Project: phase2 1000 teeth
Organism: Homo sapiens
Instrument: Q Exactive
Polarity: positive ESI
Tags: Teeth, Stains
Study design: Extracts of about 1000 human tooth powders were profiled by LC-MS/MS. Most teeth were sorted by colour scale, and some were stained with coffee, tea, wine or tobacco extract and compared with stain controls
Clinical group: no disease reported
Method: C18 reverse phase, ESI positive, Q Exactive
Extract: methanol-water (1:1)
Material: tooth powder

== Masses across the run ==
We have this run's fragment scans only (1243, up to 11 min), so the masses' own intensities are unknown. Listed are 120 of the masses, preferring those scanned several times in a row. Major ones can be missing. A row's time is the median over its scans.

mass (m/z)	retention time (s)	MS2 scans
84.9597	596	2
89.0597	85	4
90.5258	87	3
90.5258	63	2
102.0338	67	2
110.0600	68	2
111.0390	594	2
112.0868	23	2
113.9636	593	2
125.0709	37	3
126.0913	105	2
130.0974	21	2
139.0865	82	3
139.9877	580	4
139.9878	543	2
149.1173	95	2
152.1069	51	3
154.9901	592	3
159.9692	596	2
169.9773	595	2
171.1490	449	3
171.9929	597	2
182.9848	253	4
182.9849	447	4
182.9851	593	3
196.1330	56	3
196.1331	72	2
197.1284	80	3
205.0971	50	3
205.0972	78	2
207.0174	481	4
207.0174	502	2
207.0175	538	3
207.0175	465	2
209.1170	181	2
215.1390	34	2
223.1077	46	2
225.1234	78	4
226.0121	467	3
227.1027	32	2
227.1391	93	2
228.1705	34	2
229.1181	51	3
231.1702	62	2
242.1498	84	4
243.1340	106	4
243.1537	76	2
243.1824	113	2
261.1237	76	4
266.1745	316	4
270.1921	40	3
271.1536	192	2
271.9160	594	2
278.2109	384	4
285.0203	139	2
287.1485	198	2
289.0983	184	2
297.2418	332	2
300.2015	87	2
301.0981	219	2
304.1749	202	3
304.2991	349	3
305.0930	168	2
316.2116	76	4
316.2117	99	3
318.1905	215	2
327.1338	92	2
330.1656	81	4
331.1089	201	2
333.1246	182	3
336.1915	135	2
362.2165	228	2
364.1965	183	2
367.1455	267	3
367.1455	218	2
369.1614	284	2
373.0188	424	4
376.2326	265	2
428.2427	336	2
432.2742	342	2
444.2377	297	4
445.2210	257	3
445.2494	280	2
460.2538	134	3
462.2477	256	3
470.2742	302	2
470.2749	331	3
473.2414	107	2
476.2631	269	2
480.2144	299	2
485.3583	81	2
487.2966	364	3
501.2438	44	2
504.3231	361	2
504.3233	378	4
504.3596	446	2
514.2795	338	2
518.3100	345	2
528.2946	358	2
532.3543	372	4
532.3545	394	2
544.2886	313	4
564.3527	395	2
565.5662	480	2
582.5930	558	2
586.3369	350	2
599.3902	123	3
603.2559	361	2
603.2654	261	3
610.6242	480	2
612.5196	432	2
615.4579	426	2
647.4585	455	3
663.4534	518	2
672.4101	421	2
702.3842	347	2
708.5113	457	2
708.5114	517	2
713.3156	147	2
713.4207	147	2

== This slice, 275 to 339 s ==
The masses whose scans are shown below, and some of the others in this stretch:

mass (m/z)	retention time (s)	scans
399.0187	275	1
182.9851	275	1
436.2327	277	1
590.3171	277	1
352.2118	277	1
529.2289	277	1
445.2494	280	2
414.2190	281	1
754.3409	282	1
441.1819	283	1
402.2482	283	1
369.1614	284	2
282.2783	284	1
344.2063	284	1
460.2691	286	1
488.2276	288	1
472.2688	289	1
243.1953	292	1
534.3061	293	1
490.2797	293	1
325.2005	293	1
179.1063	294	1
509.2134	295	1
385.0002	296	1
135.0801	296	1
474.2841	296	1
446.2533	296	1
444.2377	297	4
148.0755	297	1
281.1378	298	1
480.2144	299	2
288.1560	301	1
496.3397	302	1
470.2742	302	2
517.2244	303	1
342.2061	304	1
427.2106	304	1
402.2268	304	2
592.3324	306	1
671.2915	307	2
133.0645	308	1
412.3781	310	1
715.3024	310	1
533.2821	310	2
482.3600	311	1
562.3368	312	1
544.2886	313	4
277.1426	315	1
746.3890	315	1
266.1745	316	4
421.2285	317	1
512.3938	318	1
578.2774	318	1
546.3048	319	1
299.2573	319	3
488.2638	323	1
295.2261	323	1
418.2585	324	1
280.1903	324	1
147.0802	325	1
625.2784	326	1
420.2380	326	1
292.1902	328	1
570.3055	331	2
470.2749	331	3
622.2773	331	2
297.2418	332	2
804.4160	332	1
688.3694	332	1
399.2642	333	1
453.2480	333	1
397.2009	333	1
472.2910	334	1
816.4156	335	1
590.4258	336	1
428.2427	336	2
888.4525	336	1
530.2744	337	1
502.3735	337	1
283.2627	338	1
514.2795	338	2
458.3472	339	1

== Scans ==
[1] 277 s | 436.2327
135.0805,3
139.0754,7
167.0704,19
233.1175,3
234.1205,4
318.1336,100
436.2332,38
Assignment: Ion formula probably C23H34NO7+.
Peak assignments:
436.2332 C23H34NO7+ precursor
318.1336 C17H20NO5+ (C6H14O2 lost)
167.0704 C9H11O3+
139.0754 C8H11O2+

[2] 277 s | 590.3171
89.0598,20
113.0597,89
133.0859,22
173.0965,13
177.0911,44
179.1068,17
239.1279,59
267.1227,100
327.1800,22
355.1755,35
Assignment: C28H48NO12+; most likely C28H44O12 as [M+NH4]+. No structure assigned.
Peak assignments:
355.1755 C18H27O7+
327.1800 C17H27O6+
267.1227 C14H19O5+
239.1279 C13H19O4+
179.1068 C11H15O2+
177.0911 C11H13O2+
173.0965 C12H13O+
133.0859 C6H13O3+
113.0597 C6H9O2+
89.0598 C4H9O2+

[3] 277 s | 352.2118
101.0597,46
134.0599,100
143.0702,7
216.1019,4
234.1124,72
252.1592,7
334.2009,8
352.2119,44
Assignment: C19H30NO5+; most likely C19H29NO5 as [M+H]+. No structure assigned. Class: Benzene and substituted derivatives.
Peak assignments:
352.2119 C19H30NO5+ precursor
334.2009 C19H28NO4+ (H2O lost)
252.1592 C14H22NO3+ (C5H8O2 lost)
234.1124 C13H16NO3+ (C6H14O2 lost)
143.0702 C7H11O3+
134.0599 C8H8NO+
101.0597 C5H9O2+

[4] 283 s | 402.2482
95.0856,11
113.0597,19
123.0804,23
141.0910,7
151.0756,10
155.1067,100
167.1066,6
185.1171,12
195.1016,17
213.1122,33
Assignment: C20H36NO7+; most likely C20H32O7 as [M+NH4]+. No structure assigned.
Candidates for C20H32O7 [M+NH4]+, with the chance of each:
mbas#3, CC=C(C)C(=O)OC1CC(O)C(OC(C)CCCCC=CC(=O)O)OC1C: 8%
CCCCC(O)C=CC(=O)OC1C(C)OC2(CO)CC(C)C(=O)OC2C1C: 4%
other: 88%
Peak assignments:
213.1122 C11H17O4+ (C9H19NO3 lost)
195.1016 C11H15O3+
185.1171 C10H17O3+
167.1066 C10H15O2+
155.1067 C9H15O2+
151.0756 C9H11O2+
141.0910 C8H13O2+
123.0804 C8H11O+
113.0597 C6H9O2+
95.0856 C7H11+

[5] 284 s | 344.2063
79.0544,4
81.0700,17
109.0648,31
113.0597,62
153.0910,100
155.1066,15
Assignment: Ion formula C17H30NO6+; adduct and structure open.
Peak assignments:
155.1066 C9H15O2+ (C8H15NO4 lost)
153.0910 C9H13O2+ (C8H17NO4 lost)
113.0597 C6H9O2+
109.0648 C7H9O+
81.0700 C6H9+
79.0544 C6H7+

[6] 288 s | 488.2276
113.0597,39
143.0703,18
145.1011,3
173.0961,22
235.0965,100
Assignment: C26H34NO8+; most likely C26H30O8 as [M+NH4]+. No structure assigned. Class: Benzene and substituted derivatives.
Candidates for C26H30O8 [M+NH4]+, with the chance of each:
C=C(C)C(=O)OCC(O)COc1ccc(C(C)(C)c2ccc(OCC3COC(=O)O3)cc2)cc1 (in silico): 22%
other: 78%
Peak assignments:
235.0965 C13H15O4+
173.0961 C12H13O+
143.0703 C7H11O3+
113.0597 C6H9O2+

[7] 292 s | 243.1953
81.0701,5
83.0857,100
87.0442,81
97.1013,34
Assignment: Ion formula C14H27O3+; adduct and structure open.
Peak assignments:
97.1013 C7H13+ (C7H14O3 lost)
87.0442 C4H7O2+ (C10H20O lost)
83.0857 C6H11+ (C8H16O3 lost)
81.0701 C6H9+ (C8H18O3 lost)

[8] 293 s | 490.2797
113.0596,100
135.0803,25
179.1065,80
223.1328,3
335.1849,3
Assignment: C27H40NO7+; most likely C27H36O7 as [M+NH4]+. No structure assigned. Class: Benzene and substituted derivatives.
Peak assignments:
179.1065 C11H15O2+
135.0803 C9H11O+
113.0596 C6H9O2+

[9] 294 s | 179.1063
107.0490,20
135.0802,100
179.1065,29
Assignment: Ion formula C11H15O2+; adduct and structure open. May be an in-source fragment.
Peak assignments:
179.1065 C11H15O2+ precursor
135.0802 C9H11O+ (C2H4O lost)
107.0490 C7H7O+ (C4H8O lost)

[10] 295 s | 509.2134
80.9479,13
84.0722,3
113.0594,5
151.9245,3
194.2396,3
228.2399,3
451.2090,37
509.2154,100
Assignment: Ion formula probably C27H34NaO8+.
Peak assignments:
509.2154 C27H34NaO8+ precursor
113.0594 C6H9O2+

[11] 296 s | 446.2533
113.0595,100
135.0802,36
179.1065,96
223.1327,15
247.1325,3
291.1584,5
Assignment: C25H36NO6+; most likely C25H32O6 as [M+NH4]+. No structure assigned. Class: Benzene and substituted derivatives.
Candidates for C25H32O6 [M+NH4]+, with the chance of each:
C=C(C)C(=O)OCCOCCOc1ccc(C(C)(C)c2ccc(OCCO)cc2)cc1: 46%
other: 54%
Peak assignments:
291.1584 C17H23O4+ (C8H13NO2 lost)
223.1327 C13H19O3+
179.1065 C11H15O2+
135.0802 C9H11O+
113.0595 C6H9O2+

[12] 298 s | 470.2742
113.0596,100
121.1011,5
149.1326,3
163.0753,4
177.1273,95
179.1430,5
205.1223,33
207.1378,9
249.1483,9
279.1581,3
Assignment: C24H40NO8+; most likely C24H36O8 as [M+NH4]+. No structure assigned.
Peak assignments:
249.1483 C15H21O3+
207.1378 C13H19O2+
205.1223 C13H17O2+
179.1430 C12H19O+
177.1273 C12H17O+
121.1011 C9H13+
113.0596 C6H9O2+

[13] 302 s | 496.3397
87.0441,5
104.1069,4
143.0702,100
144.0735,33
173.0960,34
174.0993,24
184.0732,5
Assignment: Ion formula C24H51NO7P+; adduct and structure open. Class: Glycerophospholipids.
Peak assignments:
184.0732 C5H15NO4P+
173.0960 C12H13O+
143.0702 C7H11O3+
104.1069 C5H14NO+
87.0441 C4H7O2+

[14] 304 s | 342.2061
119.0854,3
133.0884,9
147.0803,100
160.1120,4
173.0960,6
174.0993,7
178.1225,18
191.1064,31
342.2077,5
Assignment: Ion formula C21H28NO3+; adduct and structure open. Class: Benzene and substituted derivatives.
Peak assignments:
342.2077 C21H28NO3+ precursor
191.1064 C12H15O2+ (C9H13NO lost)
178.1225 C11H16NO+ (C10H12O2 lost)
173.0960 C12H13O+ (C9H15NO2 lost)
160.1120 C11H14N+ (C10H14O3 lost)
147.0803 C10H11O+ (C11H17NO2 lost)

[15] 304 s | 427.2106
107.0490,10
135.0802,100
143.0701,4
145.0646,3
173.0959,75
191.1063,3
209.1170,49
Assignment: Ion formula C25H31O6+; adduct and structure open. Class: Benzene and substituted derivatives.
Peak assignments:
209.1170 C12H17O3+
173.0959 C12H13O+
135.0802 C9H11O+
107.0490 C7H7O+

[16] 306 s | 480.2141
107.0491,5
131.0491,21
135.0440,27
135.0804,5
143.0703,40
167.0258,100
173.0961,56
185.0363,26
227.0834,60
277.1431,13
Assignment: C25H35ClNO6+; most likely C25H31ClO6 as [M+NH4]+. No structure assigned. Class: Benzene and substituted derivatives.
Candidates for C25H31ClO6 [M+NH4]+, with the chance of each:
C=C(C)C(=O)OCC(O)COc1ccc(C(C)(C)c2ccc(OCC(O)CCl)cc2)cc1 (in silico): 22%
other: 78%
Peak assignments:
277.1431 C16H21O4+
227.0834 C12H16ClO2+
185.0363 C9H10ClO2+
173.0961 C12H13O+
167.0258 C9H8ClO+
143.0703 C7H11O3+
135.0804 C9H11O+
135.0440 C8H7O2+
131.0491 C9H7O+
107.0491 C7H7O+

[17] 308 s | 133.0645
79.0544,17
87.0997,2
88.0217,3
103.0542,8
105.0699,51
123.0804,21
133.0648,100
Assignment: Ion formula C9H9O+; adduct and structure open. Class: Benzene and substituted derivatives.
Peak assignments:
133.0648 C9H9O+ precursor
105.0699 C8H9+ (CO lost)
103.0542 C8H7+ (CH2O lost)
79.0544 C6H7+ (C3H2O lost)

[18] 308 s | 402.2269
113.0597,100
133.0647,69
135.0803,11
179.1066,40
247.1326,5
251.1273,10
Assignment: Ion formula C23H32NO5+; adduct and structure open. Class: Benzene and substituted derivatives.
Peak assignments:
251.1273 C14H19O4+ (C9H13NO lost)
247.1326 C15H19O3+ (C8H13NO2 lost)
179.1066 C11H15O2+
135.0803 C9H11O+
133.0647 C9H9O+
113.0597 C6H9O2+

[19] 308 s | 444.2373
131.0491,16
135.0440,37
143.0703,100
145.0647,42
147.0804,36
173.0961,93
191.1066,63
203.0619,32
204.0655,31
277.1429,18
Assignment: Ion formula C25H34NO6+; adduct and structure open. Class: Benzene and substituted derivatives.
Peak assignments:
277.1429 C16H21O4+ (C9H13NO2 lost)
204.0655 C11H10NO3+
191.1066 C12H15O2+
173.0961 C12H13O+
147.0804 C10H11O+
145.0647 C10H9O+
143.0703 C7H11O3+
135.0440 C8H7O2+
131.0491 C9H7O+

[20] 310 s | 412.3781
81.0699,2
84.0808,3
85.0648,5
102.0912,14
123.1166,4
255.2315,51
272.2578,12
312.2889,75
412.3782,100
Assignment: C25H50NO3+; most likely C25H49NO3 as [M+H]+. No structure assigned. Class: Fatty Acyls.
Candidates for C25H49NO3 [M+H]+, with the chance of each:
CCCCCCCCCCCCCC(=O)OCCN1C(C)(C)CC(O)CC1(C)C (in silico): 18%
other: 82%
Peak assignments:
412.3782 C25H50NO3+ precursor
312.2889 C19H38NO2+ (C6H12O lost)
272.2578 C16H34NO2+ (C9H16O lost)
255.2315 C16H31O2+ (C9H19NO lost)
123.1166 C9H15+
102.0912 C5H12NO+
85.0648 C5H9O+
84.0808 C5H10N+

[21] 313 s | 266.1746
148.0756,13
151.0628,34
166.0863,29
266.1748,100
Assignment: C15H24NO3+; most likely C15H23NO3 as [M+H]+. No structure assigned. Class: Benzene and substituted derivatives.
Candidates for C15H23NO3 [M+H]+, with the chance of each:
2-butoxyethyl 4-(dimethylamino)benzoate, CCCCOCCOC(=O)c1ccc(N(C)C)cc1: 46%
6-hydroxyhexyl 4-(dimethylamino)benzoate, CN(C)c1ccc(C(=O)OCCCCCCO)cc1: 23%
other: 31%
Peak assignments:
266.1748 C15H24NO3+ precursor
166.0863 C9H12NO2+ (C6H12O lost)
151.0628 C8H9NO2+•
148.0756 C9H10NO+ (C6H14O2 lost)

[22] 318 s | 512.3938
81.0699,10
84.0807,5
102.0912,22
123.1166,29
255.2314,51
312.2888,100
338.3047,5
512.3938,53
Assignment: Ion formula probably C29H54NO6+.
Peak assignments:
512.3938 C29H54NO6+ precursor
338.3047 C21H40NO2+ (C8H14O4 lost)
312.2888 C19H38NO2+
255.2314 C16H31O2+
123.1166 C9H15+
102.0912 C5H12NO+
84.0807 C5H10N+
81.0699 C6H9+

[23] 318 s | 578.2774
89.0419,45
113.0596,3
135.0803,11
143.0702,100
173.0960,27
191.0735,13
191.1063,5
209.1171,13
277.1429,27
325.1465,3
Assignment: C30H44NO8S+; most likely C30H40O8S as [M+NH4]+. No structure assigned. Class: Benzene and substituted derivatives.
Candidates for C30H40O8S [M+NH4]+, with the chance of each:
C=C(C)C(=O)OCC(O)COc1ccc(C(C)(C)c2ccc(OCC(O)COC(=O)C(C)(C)SC)cc2)cc1 (in silico): 12%
other: 88%
Peak assignments:
277.1429 C16H21O4+
209.1171 C12H17O3+
191.1063 C12H15O2+
191.0735 C8H15O3S+
173.0960 C12H13O+
143.0702 C7H11O3+
135.0803 C9H11O+
89.0419 C4H9S+

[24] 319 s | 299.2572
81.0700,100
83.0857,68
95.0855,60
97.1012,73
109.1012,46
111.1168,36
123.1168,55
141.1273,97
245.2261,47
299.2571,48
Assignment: Ion formula C18H35O3+; adduct and structure open.
Peak assignments:
299.2571 C18H35O3+ precursor
245.2261 C18H29+ (3 H2O lost)
141.1273 C9H17O+ (C9H18O2 lost)
123.1168 C9H15+ (C9H20O3 lost)
111.1168 C8H15+ (C10H20O3 lost)
109.1012 C8H13+ (C10H22O3 lost)
97.1012 C7H13+
95.0855 C7H11+
83.0857 C6H11+
81.0700 C6H9+

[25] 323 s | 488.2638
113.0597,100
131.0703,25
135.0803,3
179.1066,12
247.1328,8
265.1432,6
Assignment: C27H38NO7+; most likely C27H34O7 as [M+NH4]+. No structure assigned. Class: Benzene and substituted derivatives.
Peak assignments:
265.1432 C15H21O4+
247.1328 C15H19O3+
179.1066 C11H15O2+
131.0703 C6H11O3+
113.0597 C6H9O2+

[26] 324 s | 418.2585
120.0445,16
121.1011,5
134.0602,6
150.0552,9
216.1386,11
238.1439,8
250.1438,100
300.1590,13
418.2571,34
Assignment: C24H36NO5+; most likely C24H35NO5 as [M+H]+. No structure assigned.
Peak assignments:
418.2571 C24H36NO5+ precursor
300.1590 C18H22NO3+ (C6H14O2 lost)
250.1438 C14H20NO3+ (C10H16O2 lost)
238.1439 C13H20NO3+ (C11H16O2 lost)
216.1386 C14H18NO+
150.0552 C8H8NO2+
134.0602 C8H8NO+
121.1011 C9H13+
120.0445 C7H6NO+

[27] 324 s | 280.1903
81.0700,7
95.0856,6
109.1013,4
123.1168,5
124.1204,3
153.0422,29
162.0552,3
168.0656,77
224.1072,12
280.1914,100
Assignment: C16H26NO3+; most likely C16H25NO3 as [M+H]+. No structure assigned.
Candidates for C16H25NO3 [M+H]+, with the chance of each:
octyl 3-amino-4-methoxybenzoate, CCCCCCCCOC(=O)c1ccc(OC)c(N)c1: 12%
octan-2-yl 3-amino-4-methoxybenzoate, CCCCCCC(C)OC(=O)c1ccc(OC)c(N)c1: 7%
2-ethylhexyl 3-amino-4-methoxybenzoate, CCCCC(CC)COC(=O)c1ccc(OC)c(N)c1: 4%
other: 77%
Peak assignments:
280.1914 C16H26NO3+ precursor
168.0656 C8H10NO3+ (C8H16 lost)
153.0422 C7H7NO3+•
123.1168 C9H15+ (C7H11NO3 lost)
109.1013 C8H13+ (C8H13NO3 lost)
95.0856 C7H11+ (C9H15NO3 lost)
81.0700 C6H9+ (C10H17NO3 lost)

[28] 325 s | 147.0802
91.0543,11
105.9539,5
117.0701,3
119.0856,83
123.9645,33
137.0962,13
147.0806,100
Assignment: Ion formula C10H11O+; adduct and structure open. Class: Benzene and substituted derivatives.
Peak assignments:
147.0806 C10H11O+ precursor
119.0856 C9H11+ (CO lost)
117.0701 C9H9+ (CH2O lost)
91.0543 C7H7+ (C3H4O lost)

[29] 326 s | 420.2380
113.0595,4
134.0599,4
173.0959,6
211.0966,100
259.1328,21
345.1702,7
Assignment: C23H34NO6+; most likely C23H30O6 as [M+NH4]+. No structure assigned. Class: Benzene and substituted derivatives.
Peak assignments:
345.1702 C20H25O5+ (C3H9NO lost)
259.1328 C16H19O3+ (C7H15NO3 lost)
211.0966 C11H15O4+
173.0959 C12H13O+
113.0595 C6H9O2+

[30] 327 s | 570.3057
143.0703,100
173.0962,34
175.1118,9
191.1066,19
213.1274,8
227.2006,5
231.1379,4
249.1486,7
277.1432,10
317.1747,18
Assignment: C32H44NO8+; most likely C32H40O8 as [M+NH4]+. No structure assigned. Class: Benzene and substituted derivatives.
Peak assignments:
317.1747 C19H25O4+
277.1432 C16H21O4+
249.1486 C15H21O3+
231.1379 C15H19O2+
227.2006 C14H27O2+
213.1274 C15H17O+
191.1066 C12H15O2+
175.1118 C12H15O+
173.0962 C12H13O+
143.0703 C7H11O3+

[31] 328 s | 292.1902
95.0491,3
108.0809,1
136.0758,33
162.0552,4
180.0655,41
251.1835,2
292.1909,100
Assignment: C17H26NO3+; most likely C17H25NO3 as [M+H]+. No structure assigned. Class: Benzene and substituted derivatives.
Candidates for C17H25NO3 [M+H]+, with the chance of each:
octyl 4-acetamidobenzoate, CCCCCCCCOC(=O)c1ccc(NC(C)=O)cc1 (in silico): 14%
CCCCCCCCOC(=O)c1ccc(N(C)C=O)cc1 (in silico): 5%
other: 81%
Peak assignments:
292.1909 C17H26NO3+ precursor
180.0655 C9H10NO3+ (C8H16 lost)
162.0552 C9H8NO2+ (C8H18O lost)
136.0758 C8H10NO+ (C9H16O2 lost)
95.0491 C6H7O+ (C11H19NO2 lost)

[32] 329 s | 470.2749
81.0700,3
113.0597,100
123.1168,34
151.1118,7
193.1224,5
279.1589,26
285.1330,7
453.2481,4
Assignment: C24H40NO8+; most likely C24H36O8 as [M+NH4]+. No structure assigned.
Peak assignments:
453.2481 C24H37O8+ (NH3 lost)
285.1330 C14H21O6+ (C10H19NO2 lost)
279.1589 C16H23O4+ (C8H17NO4 lost)
193.1224 C12H17O2+
151.1118 C10H15O+
123.1168 C9H15+
113.0597 C6H9O2+

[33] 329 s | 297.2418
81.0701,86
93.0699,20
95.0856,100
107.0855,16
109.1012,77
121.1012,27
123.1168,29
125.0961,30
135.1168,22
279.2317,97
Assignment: Ion formula C18H33O3+; adduct and structure open.
Peak assignments:
279.2317 C18H31O2+ (H2O lost)
135.1168 C10H15+ (C8H18O3 lost)
125.0961 C8H13O+ (C10H20O2 lost)
123.1168 C9H15+ (C9H18O3 lost)
121.1012 C9H13+ (C9H20O3 lost)
109.1012 C8H13+ (C10H20O3 lost)
107.0855 C8H11+ (C10H22O3 lost)
95.0856 C7H11+
93.0699 C7H9+
81.0701 C6H9+

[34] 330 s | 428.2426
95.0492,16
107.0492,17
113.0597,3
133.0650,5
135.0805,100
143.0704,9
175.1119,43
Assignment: Ion formula C25H34NO5+; adduct and structure open. Class: Benzene and substituted derivatives.
Peak assignments:
175.1119 C12H15O+
143.0704 C7H11O3+
135.0805 C9H11O+
133.0650 C9H9O+
107.0492 C7H7O+
95.0492 C6H7O+

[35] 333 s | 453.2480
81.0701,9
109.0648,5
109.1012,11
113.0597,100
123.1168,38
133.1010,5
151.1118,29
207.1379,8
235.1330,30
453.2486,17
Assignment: Appears at about the same time as scan 32, and the two masses fit one molecule, C24H36O8, as [M+NH4]+ there and [M+H]+ here. That would make the ion C24H37O8+.
Peak assignments:
453.2486 C24H37O8+ precursor
235.1330 C14H19O3+
207.1379 C13H19O2+
151.1118 C10H15O+
133.1010 C10H13+
123.1168 C9H15+
113.0597 C6H9O2+
109.1012 C8H13+
109.0648 C7H9O+
81.0701 C6H9+

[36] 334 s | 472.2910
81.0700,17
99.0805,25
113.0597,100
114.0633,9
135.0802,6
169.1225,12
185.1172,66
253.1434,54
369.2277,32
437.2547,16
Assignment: Ion formula probably C24H42NO8+.
Candidates for C24H38O8 [M+NH4]+, with the chance of each:
Botcinin b, CCCCCCC(O)C=CC(=O)OC1C(C)OC2(C)C(OC(C)=O)C(C)C(=O)OC2C1C: 15%
other: 85%
Peak assignments:
437.2547 C24H37O7+ (H2O + NH3 lost)
369.2277 C20H33O6+ (C4H9NO2 lost)
253.1434 C14H21O4+
185.1172 C10H17O3+
169.1225 C10H17O2+
135.0802 C9H11O+
113.0597 C6H9O2+
99.0805 C6H11O+
81.0700 C6H9+

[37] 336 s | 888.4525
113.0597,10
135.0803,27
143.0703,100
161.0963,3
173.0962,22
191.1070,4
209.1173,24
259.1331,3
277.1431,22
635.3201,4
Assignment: C50H66NO13+; most likely C50H62O13 as [M+NH4]+. No structure assigned. Class: Benzene and substituted derivatives.
Candidates for C50H62O13 [M+NH4]+, with the chance of each:
C=C(C)C(=O)OCC(O)COc1ccc(C(C)(C)c2ccc(OCC(O)COCC(O)COc3ccc(C(C)(C)c4ccc(OCC(O)COC(=O)C(=C)C)cc4)cc3)cc2)cc1 (in silico): 16%
CC=CC(=O)OCC(O)COc1ccc(C(C)(C)c2ccc(OCC(O)COCC(O)COc3ccc(C(C)(C)c4ccc(OCC(O)COC(=O)C=CC)cc4)cc3)cc2)cc1 (in silico): 5%
other: 79%
Peak assignments:
635.3201 C37H47O9+
277.1431 C16H21O4+
209.1173 C12H17O3+
191.1070 C12H15O2+
173.0962 C12H13O+
143.0703 C7H11O3+
135.0803 C9H11O+
113.0597 C6H9O2+

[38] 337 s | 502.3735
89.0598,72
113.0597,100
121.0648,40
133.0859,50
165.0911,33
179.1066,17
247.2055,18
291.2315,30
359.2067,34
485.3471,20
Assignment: Ion formula C27H52NO7+; adduct and structure open. Class: Benzene and substituted derivatives.
Peak assignments:
485.3471 C27H49O7+ (NH3 lost)
359.2067 C18H31O7+ (C9H21N lost)
247.2055 C17H27O+
179.1066 C11H15O2+
165.0911 C10H13O2+
121.0648 C8H9O+
113.0597 C6H9O2+

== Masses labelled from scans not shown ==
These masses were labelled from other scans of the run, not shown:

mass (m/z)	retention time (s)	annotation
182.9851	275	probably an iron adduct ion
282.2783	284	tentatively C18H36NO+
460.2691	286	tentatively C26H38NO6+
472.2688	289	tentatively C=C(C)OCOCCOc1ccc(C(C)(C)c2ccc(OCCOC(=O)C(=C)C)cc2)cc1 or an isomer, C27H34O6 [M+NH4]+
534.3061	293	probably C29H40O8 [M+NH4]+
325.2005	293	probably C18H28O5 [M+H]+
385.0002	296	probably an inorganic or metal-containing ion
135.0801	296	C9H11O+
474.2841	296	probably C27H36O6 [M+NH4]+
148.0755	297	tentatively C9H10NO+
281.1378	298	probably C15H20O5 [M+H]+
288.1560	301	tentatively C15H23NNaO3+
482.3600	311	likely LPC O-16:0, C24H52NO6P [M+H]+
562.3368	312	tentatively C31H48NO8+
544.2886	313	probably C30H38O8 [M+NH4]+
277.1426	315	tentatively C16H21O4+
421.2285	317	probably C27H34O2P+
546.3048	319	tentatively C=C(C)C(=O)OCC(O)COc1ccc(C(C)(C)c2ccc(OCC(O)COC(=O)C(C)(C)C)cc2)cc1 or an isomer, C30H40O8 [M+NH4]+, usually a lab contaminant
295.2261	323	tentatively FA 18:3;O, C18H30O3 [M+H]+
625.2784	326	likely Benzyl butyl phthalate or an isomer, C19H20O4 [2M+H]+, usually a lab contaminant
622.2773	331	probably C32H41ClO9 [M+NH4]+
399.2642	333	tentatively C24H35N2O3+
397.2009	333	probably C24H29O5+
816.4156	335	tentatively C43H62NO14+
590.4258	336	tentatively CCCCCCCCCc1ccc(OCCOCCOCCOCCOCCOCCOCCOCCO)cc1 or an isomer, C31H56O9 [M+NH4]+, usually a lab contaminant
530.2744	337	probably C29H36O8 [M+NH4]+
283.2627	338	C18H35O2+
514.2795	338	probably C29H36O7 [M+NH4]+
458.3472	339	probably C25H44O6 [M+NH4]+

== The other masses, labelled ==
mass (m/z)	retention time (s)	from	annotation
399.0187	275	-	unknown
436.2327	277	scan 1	tentatively C23H34NO7+
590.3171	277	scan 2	probably C28H44O12 [M+NH4]+
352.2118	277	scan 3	probably C19H29NO5 [M+H]+
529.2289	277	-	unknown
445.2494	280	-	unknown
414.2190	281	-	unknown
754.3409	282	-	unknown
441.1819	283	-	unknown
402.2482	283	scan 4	probably C20H32O7 [M+NH4]+
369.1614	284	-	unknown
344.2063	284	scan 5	C17H30NO6+
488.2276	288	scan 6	probably C26H30O8 [M+NH4]+
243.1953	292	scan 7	C14H27O3+
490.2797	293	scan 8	probably C27H36O7 [M+NH4]+
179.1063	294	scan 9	C11H15O2+
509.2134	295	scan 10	tentatively C27H34NaO8+
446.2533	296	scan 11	probably C25H32O6 [M+NH4]+
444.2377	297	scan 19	C25H34NO6+
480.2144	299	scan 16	probably C25H31ClO6 [M+NH4]+
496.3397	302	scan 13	C24H51NO7P+
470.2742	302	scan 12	probably C24H36O8 [M+NH4]+
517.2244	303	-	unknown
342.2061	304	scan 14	C21H28NO3+
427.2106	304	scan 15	C25H31O6+
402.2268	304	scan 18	C23H32NO5+
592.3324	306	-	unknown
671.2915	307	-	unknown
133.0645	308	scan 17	C9H9O+
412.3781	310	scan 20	probably C25H49NO3 [M+H]+
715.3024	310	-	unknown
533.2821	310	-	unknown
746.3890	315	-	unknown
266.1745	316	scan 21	probably C15H23NO3 [M+H]+
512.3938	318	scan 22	tentatively C29H54NO6+
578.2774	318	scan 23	probably C30H40O8S [M+NH4]+
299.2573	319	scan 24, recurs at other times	C18H35O3+ (perhaps background, or a peak's tail)
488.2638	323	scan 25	probably C27H34O7 [M+NH4]+
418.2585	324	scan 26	probably C24H35NO5 [M+H]+
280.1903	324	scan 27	probably C16H25NO3 [M+H]+
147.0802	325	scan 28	C10H11O+
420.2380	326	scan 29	probably C23H30O6 [M+NH4]+
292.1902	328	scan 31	probably C17H25NO3 [M+H]+
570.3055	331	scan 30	probably C32H40O8 [M+NH4]+
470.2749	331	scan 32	probably C24H36O8 [M+NH4]+
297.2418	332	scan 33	C18H33O3+
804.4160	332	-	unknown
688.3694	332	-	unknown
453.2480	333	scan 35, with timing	probably [M+H]+ of the molecule that gives 470.2749 (C24H36O8)
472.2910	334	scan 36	tentatively C24H42NO8+
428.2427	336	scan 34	C25H34NO5+
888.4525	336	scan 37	probably C50H62O13 [M+NH4]+
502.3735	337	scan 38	C27H52NO7+

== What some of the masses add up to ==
- At 331 s, 2 masses probably come from one molecule, C24H36O8: 470.2749 [M+NH4]+ and 453.2480 [M+H]+.